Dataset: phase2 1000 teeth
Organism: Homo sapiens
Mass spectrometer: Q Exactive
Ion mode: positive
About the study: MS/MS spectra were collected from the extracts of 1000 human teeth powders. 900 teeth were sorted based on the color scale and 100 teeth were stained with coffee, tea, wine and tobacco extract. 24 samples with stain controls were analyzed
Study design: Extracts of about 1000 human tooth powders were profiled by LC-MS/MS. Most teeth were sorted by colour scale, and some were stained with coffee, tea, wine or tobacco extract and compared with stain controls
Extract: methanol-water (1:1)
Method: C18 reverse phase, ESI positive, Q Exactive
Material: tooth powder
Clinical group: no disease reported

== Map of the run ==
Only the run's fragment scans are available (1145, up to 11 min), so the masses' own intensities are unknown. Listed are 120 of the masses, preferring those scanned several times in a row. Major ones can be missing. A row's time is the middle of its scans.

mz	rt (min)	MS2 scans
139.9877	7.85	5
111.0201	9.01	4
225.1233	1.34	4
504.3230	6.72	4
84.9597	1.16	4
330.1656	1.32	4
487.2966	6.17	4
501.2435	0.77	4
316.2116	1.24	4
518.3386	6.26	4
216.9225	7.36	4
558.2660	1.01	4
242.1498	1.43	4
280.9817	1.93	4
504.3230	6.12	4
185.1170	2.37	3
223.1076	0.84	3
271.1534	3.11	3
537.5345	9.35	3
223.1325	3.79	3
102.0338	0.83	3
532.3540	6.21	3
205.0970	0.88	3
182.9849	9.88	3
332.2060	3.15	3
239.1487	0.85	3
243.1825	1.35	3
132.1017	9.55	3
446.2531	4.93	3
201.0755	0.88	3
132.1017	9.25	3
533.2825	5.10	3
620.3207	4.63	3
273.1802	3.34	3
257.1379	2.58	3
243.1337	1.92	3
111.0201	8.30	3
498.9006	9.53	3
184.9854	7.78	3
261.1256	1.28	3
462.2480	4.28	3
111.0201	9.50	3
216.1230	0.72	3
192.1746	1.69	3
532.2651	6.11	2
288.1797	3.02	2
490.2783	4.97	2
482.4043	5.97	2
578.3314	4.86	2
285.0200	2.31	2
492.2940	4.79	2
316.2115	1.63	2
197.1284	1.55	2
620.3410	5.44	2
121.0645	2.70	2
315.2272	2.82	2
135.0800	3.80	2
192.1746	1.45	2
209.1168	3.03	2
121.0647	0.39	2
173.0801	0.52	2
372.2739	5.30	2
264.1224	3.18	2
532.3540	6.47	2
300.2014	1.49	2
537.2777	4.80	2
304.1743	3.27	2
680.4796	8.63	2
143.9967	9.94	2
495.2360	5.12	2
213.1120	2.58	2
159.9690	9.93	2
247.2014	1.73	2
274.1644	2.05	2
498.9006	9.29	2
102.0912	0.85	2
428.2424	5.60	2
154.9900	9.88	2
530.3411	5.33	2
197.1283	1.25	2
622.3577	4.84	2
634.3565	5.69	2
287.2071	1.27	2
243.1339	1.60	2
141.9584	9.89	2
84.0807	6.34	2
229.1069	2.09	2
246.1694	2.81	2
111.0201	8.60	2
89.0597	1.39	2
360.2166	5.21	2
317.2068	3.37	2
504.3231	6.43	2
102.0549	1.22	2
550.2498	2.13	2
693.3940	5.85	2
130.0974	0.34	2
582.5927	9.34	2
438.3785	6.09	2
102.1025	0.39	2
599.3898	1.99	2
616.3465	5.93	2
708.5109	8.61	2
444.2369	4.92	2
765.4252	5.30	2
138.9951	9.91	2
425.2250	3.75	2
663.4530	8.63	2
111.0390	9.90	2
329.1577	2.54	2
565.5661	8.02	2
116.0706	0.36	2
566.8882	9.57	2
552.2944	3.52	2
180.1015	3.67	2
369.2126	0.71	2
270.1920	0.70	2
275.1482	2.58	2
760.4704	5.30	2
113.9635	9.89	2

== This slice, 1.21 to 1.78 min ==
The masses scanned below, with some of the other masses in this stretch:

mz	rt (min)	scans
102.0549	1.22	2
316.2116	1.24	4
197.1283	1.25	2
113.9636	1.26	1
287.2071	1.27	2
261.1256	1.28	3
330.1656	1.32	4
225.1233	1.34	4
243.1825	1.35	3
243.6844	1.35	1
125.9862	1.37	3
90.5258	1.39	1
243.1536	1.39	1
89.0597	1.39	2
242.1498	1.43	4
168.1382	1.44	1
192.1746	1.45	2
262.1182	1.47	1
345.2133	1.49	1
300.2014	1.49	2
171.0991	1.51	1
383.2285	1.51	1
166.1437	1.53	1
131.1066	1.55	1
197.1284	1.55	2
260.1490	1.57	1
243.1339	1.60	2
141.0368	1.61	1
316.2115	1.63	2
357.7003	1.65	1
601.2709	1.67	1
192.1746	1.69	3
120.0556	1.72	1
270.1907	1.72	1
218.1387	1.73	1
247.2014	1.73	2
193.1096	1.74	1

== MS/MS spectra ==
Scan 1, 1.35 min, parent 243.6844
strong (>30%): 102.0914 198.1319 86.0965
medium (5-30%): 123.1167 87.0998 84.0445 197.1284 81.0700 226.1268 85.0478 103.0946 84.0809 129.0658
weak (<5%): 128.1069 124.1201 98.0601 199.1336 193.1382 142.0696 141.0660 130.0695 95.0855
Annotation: No formula scored well. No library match.

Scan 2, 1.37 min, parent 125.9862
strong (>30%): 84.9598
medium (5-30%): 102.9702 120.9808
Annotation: Likely calcium adduct ion: CaC3H4NO2+. Confidence 0.65.

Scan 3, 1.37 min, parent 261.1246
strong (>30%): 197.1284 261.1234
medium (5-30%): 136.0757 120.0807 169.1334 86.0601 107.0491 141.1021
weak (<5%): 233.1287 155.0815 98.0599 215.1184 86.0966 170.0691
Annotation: C14H17N2O3+; most likely C14H16N2O3 as [M+H]+. No structure assigned.

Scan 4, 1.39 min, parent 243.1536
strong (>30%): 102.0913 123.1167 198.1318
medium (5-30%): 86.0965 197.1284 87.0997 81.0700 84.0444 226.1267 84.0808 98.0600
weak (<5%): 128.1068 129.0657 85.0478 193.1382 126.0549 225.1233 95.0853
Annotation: Neutral losses: CH3NO to 198.1318. By mass alone: 123.1167 C9H15+, 102.0913 C5H12NO+, 98.0600 C5H8NO+, 86.0965 C5H12N+, 84.0808 C5H10N+, 84.0444 C4H6NO+, 81.0700 C6H9+. No formula scored well. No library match.

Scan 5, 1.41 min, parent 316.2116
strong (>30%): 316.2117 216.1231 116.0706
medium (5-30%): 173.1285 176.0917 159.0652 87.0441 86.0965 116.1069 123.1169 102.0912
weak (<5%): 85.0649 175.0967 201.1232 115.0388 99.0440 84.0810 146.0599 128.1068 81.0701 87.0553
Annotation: [M+H]+ of C16H29NO5; best candidate, uncertain: COC(=O)CCC(=O)OCCN1C(C)(C)CC(O)CC1(C)C. Confidence 0.65.
Peak formulas, by exact mass:
316.2117: C16H30NO5+ precursor
216.1231: C10H18NO4+
176.0917: C7H14NO4+
175.0967: C8H15O4+
159.0652: C7H11O4+
123.1169: C9H15+
116.1069: C6H14NO+
116.0706: C5H10NO2+
115.0388: C5H7O3+
102.0912: C5H12NO+
99.0440: C5H7O2+
87.0441: C4H7O2+
86.0965: C5H12N+
85.0649: C5H9O+
Possible structures for C16H29NO5 [M+H]+ (probability):
COC(=O)CCC(=O)OCCN1C(C)(C)CC(O)CC1(C)C: 65%
C=C(CC(=O)OC)OOCCN1C(C)(C)CC(O)CC1(C)C: 7%
COC(=O)CCC(=O)OCCN1C(C)(C)CCC(O)C1(C)C: 3%
something else: 25%

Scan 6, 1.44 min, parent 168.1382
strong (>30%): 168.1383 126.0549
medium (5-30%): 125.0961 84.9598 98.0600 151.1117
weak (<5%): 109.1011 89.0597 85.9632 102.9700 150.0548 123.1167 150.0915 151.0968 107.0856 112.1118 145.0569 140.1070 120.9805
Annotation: The ion is C10H18NO+.

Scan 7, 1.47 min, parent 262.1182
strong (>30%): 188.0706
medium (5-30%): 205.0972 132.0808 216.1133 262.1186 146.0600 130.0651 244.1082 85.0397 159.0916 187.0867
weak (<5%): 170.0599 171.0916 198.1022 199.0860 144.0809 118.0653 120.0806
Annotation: [M+H]+ of C13H15N3O3; a weak lead is Glycyl-tryptophan, NCC(=O)NC(Cc1c[nH]c2ccccc12)C(=O)O or something close to it. Confidence 0.68. Class: Carboxylic acids and derivatives.
Peak formulas, by exact mass:
262.1186: C13H16N3O3+ precursor
244.1082: C13H14N3O2+
216.1133: C12H14N3O+
205.0972: C11H13N2O2+
188.0706: C11H10NO2+
187.0867: C11H11N2O+
170.0599: C11H8NO+
159.0916: C10H11N2+
146.0600: C9H8NO+
132.0808: C9H10N+
130.0651: C9H8N+
85.0397: C3H5N2O+

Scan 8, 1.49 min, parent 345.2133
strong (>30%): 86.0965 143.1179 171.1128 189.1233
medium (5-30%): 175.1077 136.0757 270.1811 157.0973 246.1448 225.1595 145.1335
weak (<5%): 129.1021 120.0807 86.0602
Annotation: C15H29N4O5+; most likely C15H28N4O5 as [M+H]+. No structure assigned. Confidence 0.81.
Peak formulas, by exact mass:
270.1811: C13H24N3O3+
246.1448: C10H20N3O4+
225.1595: C12H21N2O2+
189.1233: C8H17N2O3+
175.1077: C7H15N2O3+
171.1128: C8H15N2O2+
157.0973: C7H13N2O2+
145.1335: C7H17N2O+
143.1179: C7H15N2O+
136.0757: C8H10NO+
129.1021: C6H13N2O+
86.0965: C5H12N+

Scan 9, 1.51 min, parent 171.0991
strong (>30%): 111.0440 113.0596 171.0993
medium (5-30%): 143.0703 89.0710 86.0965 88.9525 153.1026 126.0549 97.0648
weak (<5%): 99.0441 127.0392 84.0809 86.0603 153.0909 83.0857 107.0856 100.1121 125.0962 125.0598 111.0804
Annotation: The ion is C7H16NaO3+. This ion alone may not settle the call.

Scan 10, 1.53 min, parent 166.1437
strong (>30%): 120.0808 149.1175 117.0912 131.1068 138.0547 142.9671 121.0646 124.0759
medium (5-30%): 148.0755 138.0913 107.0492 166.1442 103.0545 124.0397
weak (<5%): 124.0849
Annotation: The ion is C7H20NO3+. This scan alone may not settle the call.

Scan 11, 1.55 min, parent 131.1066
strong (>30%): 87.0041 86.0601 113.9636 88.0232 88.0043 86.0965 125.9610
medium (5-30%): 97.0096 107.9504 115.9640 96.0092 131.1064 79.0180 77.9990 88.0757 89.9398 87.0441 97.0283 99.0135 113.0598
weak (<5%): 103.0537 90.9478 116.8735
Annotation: By mass alone: 88.0757 C4H10NO+, 87.0441 C4H7O2+, 86.0965 C5H12N+, 86.0601 C4H8NO+. No formula scored well. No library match.

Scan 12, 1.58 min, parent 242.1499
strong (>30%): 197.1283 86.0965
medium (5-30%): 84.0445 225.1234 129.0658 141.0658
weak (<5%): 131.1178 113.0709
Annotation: [M+H]+ of C11H19N3O3; a weak lead is CC(C)CC1NC(=O)C(CCC(N)=O)NC1=O or something close to it. Confidence 0.63.
Peak formulas, by exact mass:
225.1234: C11H17N2O3+
197.1283: C10H17N2O2+
141.0658: C6H9N2O2+
129.0658: C5H9N2O2+
86.0965: C5H12N+
84.0445: C4H6NO+

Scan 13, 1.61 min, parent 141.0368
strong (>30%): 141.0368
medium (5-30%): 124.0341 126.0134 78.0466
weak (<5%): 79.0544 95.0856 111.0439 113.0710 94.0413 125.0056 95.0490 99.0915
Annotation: C7H9OS+; most likely C7H8OS as [M+H]+. No structure assigned. Confidence 0.82.
Peak formulas, by exact mass:
141.0368: C7H9OS+ precursor
126.0134: C6H6OS+•
125.0056: C6H5OS+
124.0341: C7H8S+•
79.0544: C6H7+
78.0466: C6H6+•
Possible structures for C7H8OS [M+H]+ (probability):
Methyl phenyl sulfoxide, C[S+]([O-])c1ccccc1: 45%
something else: 55%

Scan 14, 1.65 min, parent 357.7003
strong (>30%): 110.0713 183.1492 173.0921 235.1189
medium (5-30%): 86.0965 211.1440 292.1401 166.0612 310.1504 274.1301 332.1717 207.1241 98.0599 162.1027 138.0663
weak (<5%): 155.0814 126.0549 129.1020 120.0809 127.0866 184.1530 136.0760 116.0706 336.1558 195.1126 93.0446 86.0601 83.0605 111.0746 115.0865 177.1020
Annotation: By mass alone: 138.0663 C6H8N3O+, 110.0713 C5H8N3+, 98.0599 C5H8NO+, 86.0965 C5H12N+. No formula scored well. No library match.

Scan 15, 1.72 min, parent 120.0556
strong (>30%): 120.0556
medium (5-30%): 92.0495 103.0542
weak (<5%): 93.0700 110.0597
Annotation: The ion is C6H6N3+.

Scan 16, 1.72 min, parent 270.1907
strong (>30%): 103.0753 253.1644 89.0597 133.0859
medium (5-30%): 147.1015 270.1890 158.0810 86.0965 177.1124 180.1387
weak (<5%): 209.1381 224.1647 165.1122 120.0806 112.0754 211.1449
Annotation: [M+NH4]+ of C11H24O6: 2,5,8,11,14-Pentaoxahexadecan-16-ol, COCCOCCOCCOCCOCCO. Confidence 0.95.
Peak formulas, by exact mass:
270.1890: C11H28NO6+ precursor
253.1644: C11H25O6+
180.1387: C11H18NO+
177.1124: C8H17O4+
147.1015: C7H15O3+ (piece *CCOCCOCCOC)
133.0859: C6H13O3+
103.0753: C5H11O2+ (piece *CCOCCOC)
89.0597: C4H9O2+
Possible structures for C11H24O6 [M+NH4]+ (probability):
2,5,8,11,14-Pentaoxahexadecan-16-ol, COCCOCCOCCOCCOCCO: 95%
something else: 5%

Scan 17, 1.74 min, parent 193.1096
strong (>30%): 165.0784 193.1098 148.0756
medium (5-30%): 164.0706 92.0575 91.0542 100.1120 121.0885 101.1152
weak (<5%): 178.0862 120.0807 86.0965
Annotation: Neutral losses: C2H4 to 165.0784. By mass alone: 100.1120 C6H14N+. No formula scored well. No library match.

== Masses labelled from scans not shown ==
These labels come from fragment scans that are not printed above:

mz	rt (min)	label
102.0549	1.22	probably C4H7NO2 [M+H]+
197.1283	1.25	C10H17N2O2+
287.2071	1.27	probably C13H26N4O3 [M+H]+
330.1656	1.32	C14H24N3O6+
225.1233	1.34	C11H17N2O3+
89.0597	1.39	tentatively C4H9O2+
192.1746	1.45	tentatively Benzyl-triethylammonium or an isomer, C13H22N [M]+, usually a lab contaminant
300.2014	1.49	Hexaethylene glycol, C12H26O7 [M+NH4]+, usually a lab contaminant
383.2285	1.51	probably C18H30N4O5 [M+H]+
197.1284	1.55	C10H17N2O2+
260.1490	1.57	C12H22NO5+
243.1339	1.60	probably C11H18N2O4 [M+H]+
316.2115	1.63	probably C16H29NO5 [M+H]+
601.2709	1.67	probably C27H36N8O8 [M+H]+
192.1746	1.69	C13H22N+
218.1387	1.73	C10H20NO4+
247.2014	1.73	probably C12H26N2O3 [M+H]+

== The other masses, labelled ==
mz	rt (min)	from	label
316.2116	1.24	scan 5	tentatively COC(=O)CCC(=O)OCCN1C(C)(C)CC(O)CC1(C)C, C16H29NO5 [M+H]+, usually a lab contaminant
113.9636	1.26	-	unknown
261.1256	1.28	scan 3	probably C14H16N2O3 [M+H]+
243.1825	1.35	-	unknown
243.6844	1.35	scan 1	unknown
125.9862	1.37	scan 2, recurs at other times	probably a calcium adduct ion (perhaps background, or a peak's tail)
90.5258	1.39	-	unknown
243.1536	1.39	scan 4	unknown
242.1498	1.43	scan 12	tentatively CC(C)CC1NC(=O)C(CCC(N)=O)NC1=O or an isomer, C11H19N3O3 [M+H]+
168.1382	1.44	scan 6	probably C10H18NO+
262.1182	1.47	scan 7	tentatively Glycyl-tryptophan or an isomer, C13H15N3O3 [M+H]+
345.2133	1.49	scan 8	probably C15H28N4O5 [M+H]+
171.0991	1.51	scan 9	probably C7H16NaO3+
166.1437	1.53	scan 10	probably C7H20NO3+
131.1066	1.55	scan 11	unknown
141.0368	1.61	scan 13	probably C7H8OS [M+H]+
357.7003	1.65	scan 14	unknown
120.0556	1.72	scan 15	probably C6H6N3+
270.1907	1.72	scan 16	2,5,8,11,14-Pentaoxahexadecan-16-ol, C11H24O6 [M+NH4]+, usually a lab contaminant
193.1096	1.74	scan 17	unknown